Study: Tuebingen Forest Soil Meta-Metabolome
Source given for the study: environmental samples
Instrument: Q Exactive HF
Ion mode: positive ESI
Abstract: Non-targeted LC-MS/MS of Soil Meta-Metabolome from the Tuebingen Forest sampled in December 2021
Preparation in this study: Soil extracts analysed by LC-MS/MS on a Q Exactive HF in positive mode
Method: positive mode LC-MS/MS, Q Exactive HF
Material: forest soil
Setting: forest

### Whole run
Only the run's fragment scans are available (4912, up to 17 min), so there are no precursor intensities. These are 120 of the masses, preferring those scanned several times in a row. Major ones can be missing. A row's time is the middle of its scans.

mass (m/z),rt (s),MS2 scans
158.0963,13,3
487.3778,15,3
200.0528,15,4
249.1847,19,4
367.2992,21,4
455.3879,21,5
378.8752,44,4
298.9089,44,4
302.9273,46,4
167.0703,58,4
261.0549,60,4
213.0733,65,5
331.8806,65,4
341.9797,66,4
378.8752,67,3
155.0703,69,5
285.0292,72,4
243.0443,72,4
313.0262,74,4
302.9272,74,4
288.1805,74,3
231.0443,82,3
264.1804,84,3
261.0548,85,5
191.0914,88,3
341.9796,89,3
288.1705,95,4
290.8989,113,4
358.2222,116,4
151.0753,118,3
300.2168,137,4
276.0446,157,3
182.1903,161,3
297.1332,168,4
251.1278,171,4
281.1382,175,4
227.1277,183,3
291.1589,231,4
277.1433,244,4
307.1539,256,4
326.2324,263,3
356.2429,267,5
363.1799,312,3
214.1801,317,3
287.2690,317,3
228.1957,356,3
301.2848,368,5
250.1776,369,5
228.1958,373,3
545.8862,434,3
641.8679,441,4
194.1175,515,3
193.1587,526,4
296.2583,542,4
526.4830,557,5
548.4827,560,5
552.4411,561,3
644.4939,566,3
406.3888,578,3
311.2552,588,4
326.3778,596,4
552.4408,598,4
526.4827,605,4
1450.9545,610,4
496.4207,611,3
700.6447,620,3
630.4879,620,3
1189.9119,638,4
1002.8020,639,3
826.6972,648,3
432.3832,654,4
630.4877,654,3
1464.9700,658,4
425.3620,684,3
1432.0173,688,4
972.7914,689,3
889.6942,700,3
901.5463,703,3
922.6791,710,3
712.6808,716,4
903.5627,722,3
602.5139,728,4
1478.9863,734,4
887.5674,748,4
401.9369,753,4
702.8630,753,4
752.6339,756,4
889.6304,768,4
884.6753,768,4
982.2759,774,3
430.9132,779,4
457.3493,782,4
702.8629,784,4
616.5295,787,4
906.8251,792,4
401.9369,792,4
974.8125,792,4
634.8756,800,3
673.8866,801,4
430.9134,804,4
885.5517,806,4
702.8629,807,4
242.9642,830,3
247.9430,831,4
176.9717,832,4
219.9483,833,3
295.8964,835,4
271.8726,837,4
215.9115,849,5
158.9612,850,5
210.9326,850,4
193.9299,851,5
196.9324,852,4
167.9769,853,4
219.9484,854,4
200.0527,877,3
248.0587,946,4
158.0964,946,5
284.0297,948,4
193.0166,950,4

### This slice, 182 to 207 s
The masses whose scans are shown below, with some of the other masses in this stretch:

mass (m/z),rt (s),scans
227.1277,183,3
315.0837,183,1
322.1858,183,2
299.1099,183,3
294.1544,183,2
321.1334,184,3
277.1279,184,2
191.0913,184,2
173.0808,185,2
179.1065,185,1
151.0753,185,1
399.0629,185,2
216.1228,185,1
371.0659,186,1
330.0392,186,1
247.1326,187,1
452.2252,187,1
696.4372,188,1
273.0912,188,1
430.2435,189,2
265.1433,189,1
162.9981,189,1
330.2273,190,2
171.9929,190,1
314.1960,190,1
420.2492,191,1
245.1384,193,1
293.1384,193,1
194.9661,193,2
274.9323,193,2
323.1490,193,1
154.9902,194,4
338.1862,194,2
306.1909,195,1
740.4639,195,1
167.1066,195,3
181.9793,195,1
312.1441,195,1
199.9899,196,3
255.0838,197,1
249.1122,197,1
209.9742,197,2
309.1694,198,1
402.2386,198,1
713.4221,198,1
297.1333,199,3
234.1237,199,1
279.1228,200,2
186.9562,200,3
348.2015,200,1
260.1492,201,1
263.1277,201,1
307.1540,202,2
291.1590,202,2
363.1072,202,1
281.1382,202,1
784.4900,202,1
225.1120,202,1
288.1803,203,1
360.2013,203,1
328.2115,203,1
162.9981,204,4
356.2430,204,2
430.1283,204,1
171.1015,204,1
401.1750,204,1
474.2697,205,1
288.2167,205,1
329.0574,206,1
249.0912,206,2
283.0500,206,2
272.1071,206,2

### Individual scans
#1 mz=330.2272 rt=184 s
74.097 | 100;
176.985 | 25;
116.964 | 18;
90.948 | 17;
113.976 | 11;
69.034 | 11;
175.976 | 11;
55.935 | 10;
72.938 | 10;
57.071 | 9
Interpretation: The ion is C17H32NO5+.
Peak assignments:
57.071 = C4H9+
69.034 = C4H5O+
74.097 = C4H12N+

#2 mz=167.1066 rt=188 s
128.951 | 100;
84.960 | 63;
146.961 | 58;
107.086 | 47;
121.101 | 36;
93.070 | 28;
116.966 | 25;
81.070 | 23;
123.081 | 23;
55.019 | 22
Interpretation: Likely formula C10H14O2 ([M+H]+, ion C10H15O2+).
Peak assignments:
55.019 = C3H3O+ (loss of C7H12O)
81.070 = C6H9+ (loss of C4H6O2)
93.070 = C7H9+ (loss of C3H6O2)
107.086 = C8H11+ (loss of C2H4O2)
123.081 = C8H11O+ (loss of C2H4O)

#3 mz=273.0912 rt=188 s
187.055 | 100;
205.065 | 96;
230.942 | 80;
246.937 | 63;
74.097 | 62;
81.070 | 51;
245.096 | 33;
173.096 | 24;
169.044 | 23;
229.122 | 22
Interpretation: Mass differences fit CO to 245.096. Low-mass fragments fit 81.070 C6H9+, 74.097 C4H12N+. Formula: undetermined. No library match.

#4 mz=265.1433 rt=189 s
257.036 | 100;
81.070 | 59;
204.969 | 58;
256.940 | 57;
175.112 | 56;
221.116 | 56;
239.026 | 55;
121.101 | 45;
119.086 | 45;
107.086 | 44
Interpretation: Likely formula C15H20O4 ([M+H]+, ion C15H21O4+).
Peak assignments:
81.070 = C6H9+ (loss of C9H12O4)
107.086 = C8H11+ (loss of C7H10O4)
119.086 = C9H11+ (loss of C6H10O4)
175.112 = C12H15O+ (loss of C3H6O3)

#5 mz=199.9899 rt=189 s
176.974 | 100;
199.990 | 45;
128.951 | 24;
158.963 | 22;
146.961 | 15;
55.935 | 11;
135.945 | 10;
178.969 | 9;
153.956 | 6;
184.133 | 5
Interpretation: Reads as inorganic or metal-containing ion.

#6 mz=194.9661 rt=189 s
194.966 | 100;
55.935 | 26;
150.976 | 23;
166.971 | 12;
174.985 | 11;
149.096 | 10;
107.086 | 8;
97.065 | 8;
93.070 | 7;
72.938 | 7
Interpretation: Mass differences fit CO to 166.971, CO2 to 150.976. Formula: undetermined. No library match.

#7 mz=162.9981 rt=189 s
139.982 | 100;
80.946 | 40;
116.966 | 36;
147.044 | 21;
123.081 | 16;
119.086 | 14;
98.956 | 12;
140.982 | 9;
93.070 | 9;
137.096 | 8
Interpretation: Reads as inorganic or metal-containing ion. A better scan would help confirm this.

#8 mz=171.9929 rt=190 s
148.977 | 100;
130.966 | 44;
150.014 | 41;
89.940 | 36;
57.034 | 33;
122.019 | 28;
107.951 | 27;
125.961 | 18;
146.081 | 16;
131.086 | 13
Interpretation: Reads as iron adduct ion (FeC4H8N2O2+). A better scan would help confirm this.

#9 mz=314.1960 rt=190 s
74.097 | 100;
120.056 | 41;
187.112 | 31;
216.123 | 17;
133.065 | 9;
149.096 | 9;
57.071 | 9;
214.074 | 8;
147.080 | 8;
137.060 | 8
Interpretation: Ion formula probably C16H28NO5+.
Peak assignments:
57.071 = C4H9+
133.065 = C9H9O+
137.060 = C8H9O2+ (loss of C8H19NO3)
147.080 = C10H11O+
149.096 = C10H13O+ (loss of C6H15NO4)
187.112 = C13H15O+
216.123 = C10H18NO4+ (loss of C6H10O)

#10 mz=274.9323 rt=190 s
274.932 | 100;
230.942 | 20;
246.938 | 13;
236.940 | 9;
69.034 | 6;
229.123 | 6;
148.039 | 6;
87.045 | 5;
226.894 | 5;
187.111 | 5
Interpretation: Mass differences fit CO to 246.938, CO2 to 230.942. Formula: undetermined. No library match.

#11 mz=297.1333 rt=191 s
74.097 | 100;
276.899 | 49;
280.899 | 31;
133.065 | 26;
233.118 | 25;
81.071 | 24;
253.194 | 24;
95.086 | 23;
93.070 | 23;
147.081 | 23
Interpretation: Likely formula C15H20O6 ([M+H]+, ion C15H21O6+).
Peak assignments:
81.071 = C6H9+
93.070 = C7H9+
95.086 = C7H11+
133.065 = C9H9O+ (loss of C6H12O5)
147.081 = C10H11O+ (loss of C5H10O5)
233.118 = C14H17O3+ (loss of CH2O2 + H2O)

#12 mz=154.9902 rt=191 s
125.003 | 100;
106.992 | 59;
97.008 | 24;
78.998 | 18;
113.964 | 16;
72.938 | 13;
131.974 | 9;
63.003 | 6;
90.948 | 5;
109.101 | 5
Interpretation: Reads as iron adduct ion (FeC4H7N2O+). A better scan would help confirm this.

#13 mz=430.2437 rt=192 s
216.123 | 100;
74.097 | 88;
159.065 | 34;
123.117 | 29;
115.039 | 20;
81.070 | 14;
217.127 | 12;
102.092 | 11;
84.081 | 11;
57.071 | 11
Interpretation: Tentatively COC(=O)CCC(=O)OCCN1C(C)(C)CC(OC(=O)CCC(=O)OC)CC1(C)C or a related isomer (C21H35NO8, [M+H]+).
Peak assignments:
57.071 = C4H9+
74.097 = C4H12N+
81.070 = C6H9+
84.081 = C5H10N+
102.092 = C5H12NO+
115.039 = C5H7O3+
123.117 = C9H15+
159.065 = C7H11O4+
216.123 = C10H18NO4+

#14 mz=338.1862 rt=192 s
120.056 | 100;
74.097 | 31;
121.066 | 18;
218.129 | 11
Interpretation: Candidate ion formulas, none certain: C20H24N3O2+, score 0.81. The first would be C20H23N3O2 as [M+H]+. If C20H24N3O2+: fragment formulas: 218.129 C12H16N3O+, 121.066 C8H9O+, 120.056 C6H6N3+, 74.097 C4H12N+. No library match.

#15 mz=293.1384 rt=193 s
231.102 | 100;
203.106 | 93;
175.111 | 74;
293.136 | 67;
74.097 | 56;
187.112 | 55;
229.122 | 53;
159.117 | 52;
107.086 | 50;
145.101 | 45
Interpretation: Low-mass fragments fit 145.101 C11H13+, 107.086 C8H11+, 74.097 C4H12N+. Formula: undetermined. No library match.

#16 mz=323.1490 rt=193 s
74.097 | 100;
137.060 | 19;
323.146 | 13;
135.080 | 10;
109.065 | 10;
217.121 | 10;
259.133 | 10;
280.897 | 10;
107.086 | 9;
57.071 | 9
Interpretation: Likely formula C17H22O6 ([M+H]+, ion C17H23O6+). Some main peaks are unassigned, so the spectrum may be mixed.

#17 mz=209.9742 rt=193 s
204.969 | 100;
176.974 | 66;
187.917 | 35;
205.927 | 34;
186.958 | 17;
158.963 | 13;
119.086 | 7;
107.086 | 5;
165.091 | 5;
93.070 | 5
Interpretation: Formula: undetermined. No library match.

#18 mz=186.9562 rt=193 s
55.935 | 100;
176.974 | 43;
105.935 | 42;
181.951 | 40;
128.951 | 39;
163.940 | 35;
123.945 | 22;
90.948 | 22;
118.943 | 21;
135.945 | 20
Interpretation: Reads as inorganic or metal-containing ion.

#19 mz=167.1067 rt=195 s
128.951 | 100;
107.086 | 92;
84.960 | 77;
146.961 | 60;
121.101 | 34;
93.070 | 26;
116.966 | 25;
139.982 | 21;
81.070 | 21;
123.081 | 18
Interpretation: Likely formula C10H14O2 ([M+H]+, ion C10H15O2+). Some main peaks are unassigned, so the spectrum may be mixed.

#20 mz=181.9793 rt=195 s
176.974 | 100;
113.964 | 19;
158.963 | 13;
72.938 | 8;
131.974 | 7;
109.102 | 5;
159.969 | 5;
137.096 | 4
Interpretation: Reads as inorganic or metal-containing ion.

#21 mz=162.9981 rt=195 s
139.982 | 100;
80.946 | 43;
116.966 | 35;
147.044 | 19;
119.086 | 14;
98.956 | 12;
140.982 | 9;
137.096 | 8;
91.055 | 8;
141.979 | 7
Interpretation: Reads as inorganic or metal-containing ion. A better scan would help confirm this.

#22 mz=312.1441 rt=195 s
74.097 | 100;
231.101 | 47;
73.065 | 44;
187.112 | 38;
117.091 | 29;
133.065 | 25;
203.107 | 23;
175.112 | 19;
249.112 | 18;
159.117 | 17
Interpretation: The ion is C15H22NO6+.
Peak assignments:
73.065 = C4H9O+
117.091 = C6H13O2+ (loss of C9H9NO4)
133.065 = C9H9O+ (loss of C6H13NO5)
159.117 = C12H15+ (loss of C3H7NO6)
175.112 = C12H15O+ (loss of C3H7NO5)
187.112 = C13H15O+ (loss of C2H7NO5)
203.107 = C13H15O2+ (loss of C2H7NO4)
231.101 = C14H15O3+
249.112 = C14H17O4+ (loss of CH5NO2)

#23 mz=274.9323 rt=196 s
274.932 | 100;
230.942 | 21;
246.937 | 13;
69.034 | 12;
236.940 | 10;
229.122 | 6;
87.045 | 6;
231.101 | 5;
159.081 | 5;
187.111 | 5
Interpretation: Mass differences fit CO to 246.937, CO2 to 230.942. Low-mass fragments fit 69.034 C4H5O+. Formula: undetermined. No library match.

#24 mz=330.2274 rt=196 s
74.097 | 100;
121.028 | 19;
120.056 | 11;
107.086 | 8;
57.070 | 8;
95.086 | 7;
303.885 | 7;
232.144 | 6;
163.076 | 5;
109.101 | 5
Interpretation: Ion formula probably C17H32NO5+.
Peak assignments:
57.070 = C4H9+
74.097 = C4H12N+
95.086 = C7H11+
107.086 = C8H11+
109.101 = C8H13+
121.028 = C7H5O2+
163.076 = C10H11O2+

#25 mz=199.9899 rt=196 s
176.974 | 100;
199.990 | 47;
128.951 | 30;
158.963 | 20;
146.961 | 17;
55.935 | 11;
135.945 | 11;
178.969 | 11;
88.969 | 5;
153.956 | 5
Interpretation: Reads as inorganic or metal-containing ion.

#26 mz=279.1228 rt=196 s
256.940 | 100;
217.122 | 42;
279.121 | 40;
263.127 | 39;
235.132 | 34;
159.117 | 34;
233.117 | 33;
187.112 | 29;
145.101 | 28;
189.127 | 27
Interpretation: Elutes with scan 11, and together they fit one molecule, C15H20O6, as [M+H]+ there and [M+H-H2O]+ here. That would make the ion C15H19O5+.
Peak assignments:
145.101 = C11H13+ (loss of C4H6O5)
159.117 = C12H15+ (loss of C3H4O5)
187.112 = C13H15O+ (loss of C2H4O4)
189.127 = C13H17O+ (loss of C2H2O4)
217.122 = C14H17O2+ (loss of CH2O3)
233.117 = C14H17O3+ (loss of CH2O2)
235.132 = C14H19O3+ (loss of CO2)
279.121 = precursor

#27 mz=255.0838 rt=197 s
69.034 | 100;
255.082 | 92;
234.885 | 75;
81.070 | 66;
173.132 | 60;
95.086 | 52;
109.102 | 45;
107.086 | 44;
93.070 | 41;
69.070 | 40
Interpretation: Low-mass fragments fit 95.086 C7H11+, 93.070 C7H9+, 81.070 C6H9+, 69.070 C5H9+, 69.034 C4H5O+. Formula: undetermined. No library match.

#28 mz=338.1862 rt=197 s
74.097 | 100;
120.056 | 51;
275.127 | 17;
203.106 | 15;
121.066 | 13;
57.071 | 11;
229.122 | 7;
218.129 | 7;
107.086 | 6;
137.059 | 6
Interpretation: Candidate ion formulas, none certain: C20H24N3O2+, score 0.83. The first would be C20H23N3O2 as [M+H]+. If C20H24N3O2+: peaks explained: 218.129 C12H16N3O+, 203.106 C13H15O2+, 137.059 C8H9O2+, 121.066 C8H9O+, 120.056 C6H6N3+, 107.086 C8H11+, 74.097 C4H12N+, 57.071 C4H9+. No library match.

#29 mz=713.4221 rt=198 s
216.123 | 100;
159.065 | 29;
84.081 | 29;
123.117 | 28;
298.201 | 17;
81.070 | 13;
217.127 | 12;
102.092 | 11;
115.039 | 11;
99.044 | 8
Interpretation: Ion formula probably C36H61N2O12+.
Peak assignments:
81.070 = C6H9+
84.081 = C5H10N+
99.044 = C5H7O2+
102.092 = C5H12NO+
115.039 = C5H7O3+
123.117 = C9H15+
159.065 = C7H11O4+
216.123 = C10H18NO4+
298.201 = C16H28NO4+

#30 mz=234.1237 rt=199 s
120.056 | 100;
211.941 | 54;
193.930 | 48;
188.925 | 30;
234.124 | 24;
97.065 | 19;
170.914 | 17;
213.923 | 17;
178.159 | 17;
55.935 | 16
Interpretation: Low-mass fragments fit 120.056 C6H6N3+, 97.065 C6H9O+. Formula: undetermined. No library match.

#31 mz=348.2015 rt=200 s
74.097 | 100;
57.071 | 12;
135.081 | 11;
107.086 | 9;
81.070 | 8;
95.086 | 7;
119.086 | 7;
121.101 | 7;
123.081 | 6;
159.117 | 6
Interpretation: Candidate ion formulas, none certain: C16H30NO7+, score 0.62. If C16H30NO7+: assigned ions: 159.117 C12H15+, 135.081 C9H11O+, 123.081 C8H11O+, 119.086 C9H11+, 107.086 C8H11+, 95.086 C7H11+, 81.070 C6H9+, 57.071 C4H9+. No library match.

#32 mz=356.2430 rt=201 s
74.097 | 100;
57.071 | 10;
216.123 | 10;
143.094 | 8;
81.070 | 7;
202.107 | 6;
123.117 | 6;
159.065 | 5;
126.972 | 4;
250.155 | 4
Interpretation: The ion is C19H34NO5+.
Peak assignments:
57.071 = C4H9+
81.070 = C6H9+
123.117 = C9H15+
159.065 = C7H11O4+ (loss of C12H23NO)
202.107 = C9H16NO4+ (loss of C10H18O)
216.123 = C10H18NO4+ (loss of C9H16O)

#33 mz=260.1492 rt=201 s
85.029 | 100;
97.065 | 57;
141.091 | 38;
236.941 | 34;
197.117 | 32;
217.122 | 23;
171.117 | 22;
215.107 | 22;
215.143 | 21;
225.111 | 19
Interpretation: Likely formula C12H18O5 ([M+NH4]+, ion C12H22NO5+). Likely class: Keto acids and derivatives.
Peak assignments:
85.029 = C4H5O2+ (loss of C8H17NO3)
97.065 = C6H9O+ (loss of C6H13NO4)
141.091 = C8H13O2+ (loss of C4H9NO3)
197.117 = C11H17O3+ (loss of CH5NO2)

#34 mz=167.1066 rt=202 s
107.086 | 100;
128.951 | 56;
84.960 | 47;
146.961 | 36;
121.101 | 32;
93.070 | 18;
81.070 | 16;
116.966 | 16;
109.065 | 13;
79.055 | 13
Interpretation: Likely formula C10H14O2 ([M+H]+, ion C10H15O2+).
Peak assignments:
79.055 = C6H7+ (loss of C4H8O2)
81.070 = C6H9+ (loss of C4H6O2)
93.070 = C7H9+ (loss of C3H6O2)
107.086 = C8H11+ (loss of C2H4O2)
109.065 = C7H9O+ (loss of C3H6O)

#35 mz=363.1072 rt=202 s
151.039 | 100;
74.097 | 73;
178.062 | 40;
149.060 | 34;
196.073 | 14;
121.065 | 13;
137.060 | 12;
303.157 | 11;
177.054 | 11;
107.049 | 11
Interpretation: Likely formula C18H18O8 ([M+H]+, ion C18H19O8+).
Structure candidates for C18H18O8 [M+H]+, most likely first:
0.12 COc1cc(C(=O)C(CO)Oc2ccc(C(=O)O)cc2OC)ccc1O (in silico)
0.04 COc1cc(C(=O)O)ccc1OC(C)Oc1ccc(C(=O)O)cc1OC
0.84 other
Peak assignments:
107.049 = C7H7O+
121.065 = C8H9O+
137.060 = C8H9O2+
149.060 = C9H9O2+
151.039 = C8H7O3+
177.054 = C10H9O3+ (loss of C8H10O5)
178.062 = C10H10O3+•
196.073 = C10H12O4+•

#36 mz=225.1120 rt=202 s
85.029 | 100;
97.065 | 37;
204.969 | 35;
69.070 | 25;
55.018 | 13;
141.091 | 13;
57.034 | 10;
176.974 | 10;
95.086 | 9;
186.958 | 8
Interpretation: Appears at about the same time as scan 33, and the two masses fit one molecule, C12H18O5, as [M+NH4]+ there and [M+H-H2O]+ here. So this ion is probably C12H17O4+.
Peak assignments:
55.018 = C3H3O+ (loss of C9H14O3)
57.034 = C3H5O+ (loss of C9H12O3)
69.070 = C5H9+ (loss of C7H8O4)
85.029 = C4H5O2+ (loss of C8H12O2)
95.086 = C7H11+ (loss of C5H6O4)
97.065 = C6H9O+ (loss of C6H8O3)
141.091 = C8H13O2+ (loss of C4H4O2)

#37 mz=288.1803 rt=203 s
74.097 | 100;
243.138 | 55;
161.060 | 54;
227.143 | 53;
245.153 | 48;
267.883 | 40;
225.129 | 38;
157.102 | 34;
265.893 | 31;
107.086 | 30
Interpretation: Ion formula probably C14H26NO5+.

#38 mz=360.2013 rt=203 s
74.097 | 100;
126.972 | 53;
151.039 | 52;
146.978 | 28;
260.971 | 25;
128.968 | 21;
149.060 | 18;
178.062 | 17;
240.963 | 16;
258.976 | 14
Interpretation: Ion formula probably C17H30NO7+.
Peak assignments:
74.097 = C4H12N+
149.060 = C9H9O2+
151.039 = C8H7O3+
178.062 = C10H10O3+•

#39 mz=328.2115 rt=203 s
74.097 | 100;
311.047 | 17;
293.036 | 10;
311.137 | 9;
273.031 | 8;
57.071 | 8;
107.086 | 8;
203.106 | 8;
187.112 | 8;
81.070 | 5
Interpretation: The ion is C17H30NO5+.
Peak assignments:
57.071 = C4H9+
81.070 = C6H9+
107.086 = C8H11+

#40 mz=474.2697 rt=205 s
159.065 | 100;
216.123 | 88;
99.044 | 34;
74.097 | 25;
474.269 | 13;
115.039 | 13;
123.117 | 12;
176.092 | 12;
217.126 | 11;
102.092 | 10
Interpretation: Candidate ion formulas, none certain: C23H40NO9+, score 0.72. If C23H40NO9+: assigned product ions: 216.123 C10H18NO4+, 176.092 C7H14NO4+, 159.065 C7H11O4+, 123.117 C9H15+, 115.039 C5H7O3+, 99.044 C5H7O2+. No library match.

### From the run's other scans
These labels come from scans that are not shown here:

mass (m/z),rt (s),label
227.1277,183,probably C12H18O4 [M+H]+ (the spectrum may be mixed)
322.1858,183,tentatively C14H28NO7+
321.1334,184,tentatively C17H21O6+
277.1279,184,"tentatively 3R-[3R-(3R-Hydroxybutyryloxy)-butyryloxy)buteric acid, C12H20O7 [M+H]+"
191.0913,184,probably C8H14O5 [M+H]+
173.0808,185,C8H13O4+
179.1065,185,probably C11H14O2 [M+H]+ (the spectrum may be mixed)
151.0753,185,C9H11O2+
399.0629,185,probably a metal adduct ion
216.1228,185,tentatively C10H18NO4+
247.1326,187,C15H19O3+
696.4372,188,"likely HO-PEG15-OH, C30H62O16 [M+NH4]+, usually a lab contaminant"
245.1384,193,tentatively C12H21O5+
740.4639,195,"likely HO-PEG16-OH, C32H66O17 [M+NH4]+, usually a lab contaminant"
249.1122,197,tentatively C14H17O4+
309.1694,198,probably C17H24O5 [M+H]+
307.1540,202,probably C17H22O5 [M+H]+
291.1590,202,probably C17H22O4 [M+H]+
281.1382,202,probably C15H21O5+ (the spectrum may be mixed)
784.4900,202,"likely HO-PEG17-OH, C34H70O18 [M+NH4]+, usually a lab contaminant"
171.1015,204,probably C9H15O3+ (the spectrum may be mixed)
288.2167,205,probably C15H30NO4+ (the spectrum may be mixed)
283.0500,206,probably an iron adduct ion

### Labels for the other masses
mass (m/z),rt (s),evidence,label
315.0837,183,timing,probably [M+K]+ of the molecule that gives 277.1279 (C12H20O7)
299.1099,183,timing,probably [M+Na]+ of the molecule that gives 277.1279 (C12H20O7)
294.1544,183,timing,probably [M+NH4]+ of the molecule that gives 277.1279 (C12H20O7)
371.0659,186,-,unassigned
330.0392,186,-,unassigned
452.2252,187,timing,"probably [M+Na]+ of the molecule that gives 430.2435 (C21H35NO8), usually a lab contaminant"
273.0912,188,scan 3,unassigned
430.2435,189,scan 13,"tentatively COC(=O)CCC(=O)OCCN1C(C)(C)CC(OC(=O)CCC(=O)OC)CC1(C)C or an isomer, C21H35NO8 [M+H]+, usually a lab contaminant"
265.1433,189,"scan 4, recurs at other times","probably C15H20O4 [M+H]+ (perhaps background, or a peak's tail)"
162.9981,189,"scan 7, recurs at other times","probably an inorganic or metal-containing ion (perhaps background, or a peak's tail)"
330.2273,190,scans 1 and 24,C17H32NO5+
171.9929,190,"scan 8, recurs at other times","probably an iron adduct ion (perhaps background, or a peak's tail)"
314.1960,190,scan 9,tentatively C16H28NO5+
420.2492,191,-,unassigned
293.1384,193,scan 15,unassigned
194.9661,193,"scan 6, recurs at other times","unassigned (perhaps background, or a peak's tail)"
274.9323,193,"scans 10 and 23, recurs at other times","unassigned (perhaps background, or a peak's tail)"
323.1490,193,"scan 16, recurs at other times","probably C17H22O6 [M+H]+ (the spectrum may be mixed) (perhaps background, or a peak's tail)"
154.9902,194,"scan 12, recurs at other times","probably an iron adduct ion (perhaps background, or a peak's tail)"
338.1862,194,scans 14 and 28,unassigned
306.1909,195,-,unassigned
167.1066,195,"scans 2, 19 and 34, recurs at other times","probably C10H14O2 [M+H]+ (perhaps background, or a peak's tail)"
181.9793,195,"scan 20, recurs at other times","probably an inorganic or metal-containing ion (perhaps background, or a peak's tail)"
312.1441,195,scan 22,C15H22NO6+
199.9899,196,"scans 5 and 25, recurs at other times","probably an inorganic or metal-containing ion (perhaps background, or a peak's tail)"
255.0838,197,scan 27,unassigned
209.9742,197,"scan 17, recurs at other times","unassigned (perhaps background, or a peak's tail)"
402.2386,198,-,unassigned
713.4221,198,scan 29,tentatively C36H61N2O12+
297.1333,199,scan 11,probably C15H20O6 [M+H]+
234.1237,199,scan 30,unassigned
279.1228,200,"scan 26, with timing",probably [M+H-H2O]+ of the molecule that gives 297.1333 (C15H20O6)
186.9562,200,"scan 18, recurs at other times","probably an inorganic or metal-containing ion (perhaps background, or a peak's tail)"
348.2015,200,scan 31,unassigned
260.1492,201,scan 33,probably C12H18O5 [M+NH4]+
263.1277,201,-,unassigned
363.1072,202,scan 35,probably C18H18O8 [M+H]+
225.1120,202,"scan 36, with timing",probably [M+H-H2O]+ of the molecule that gives 260.1492 (C12H18O5)
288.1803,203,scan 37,tentatively C14H26NO5+
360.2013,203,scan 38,tentatively C17H30NO7+
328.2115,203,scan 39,C17H30NO5+
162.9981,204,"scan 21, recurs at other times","probably an inorganic or metal-containing ion (perhaps background, or a peak's tail)"
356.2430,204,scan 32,C19H34NO5+
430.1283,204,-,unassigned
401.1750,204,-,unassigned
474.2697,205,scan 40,unassigned
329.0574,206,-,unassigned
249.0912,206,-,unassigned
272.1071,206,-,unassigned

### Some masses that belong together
- At 184 s, 4 masses probably come from one molecule, tentatively 3R-[3R-(3R-Hydroxybutyryloxy)-butyryloxy)buteric acid (C12H20O7): 277.1279 [M+H]+, 299.1099 [M+Na]+, 294.1544 [M+NH4]+ and 315.0837 [M+K]+.
- At 189 s, 2 masses probably come from one molecule, tentatively COC(=O)CCC(=O)OCCN1C(C)(C)CC(OC(=O)CCC(=O)OC)CC1(C)C or an isomer (C21H35NO8), usually a lab contaminant: 430.2435 [M+H]+ and 452.2252 [M+Na]+.
- At 199 s, 2 masses probably come from one molecule, C15H20O6: 297.1333 [M+H]+ and 279.1228 [M+H-H2O]+.
- At 201 s, 2 masses probably come from one molecule, C12H18O5: 260.1492 [M+NH4]+ and 225.1120 [M+H-H2O]+.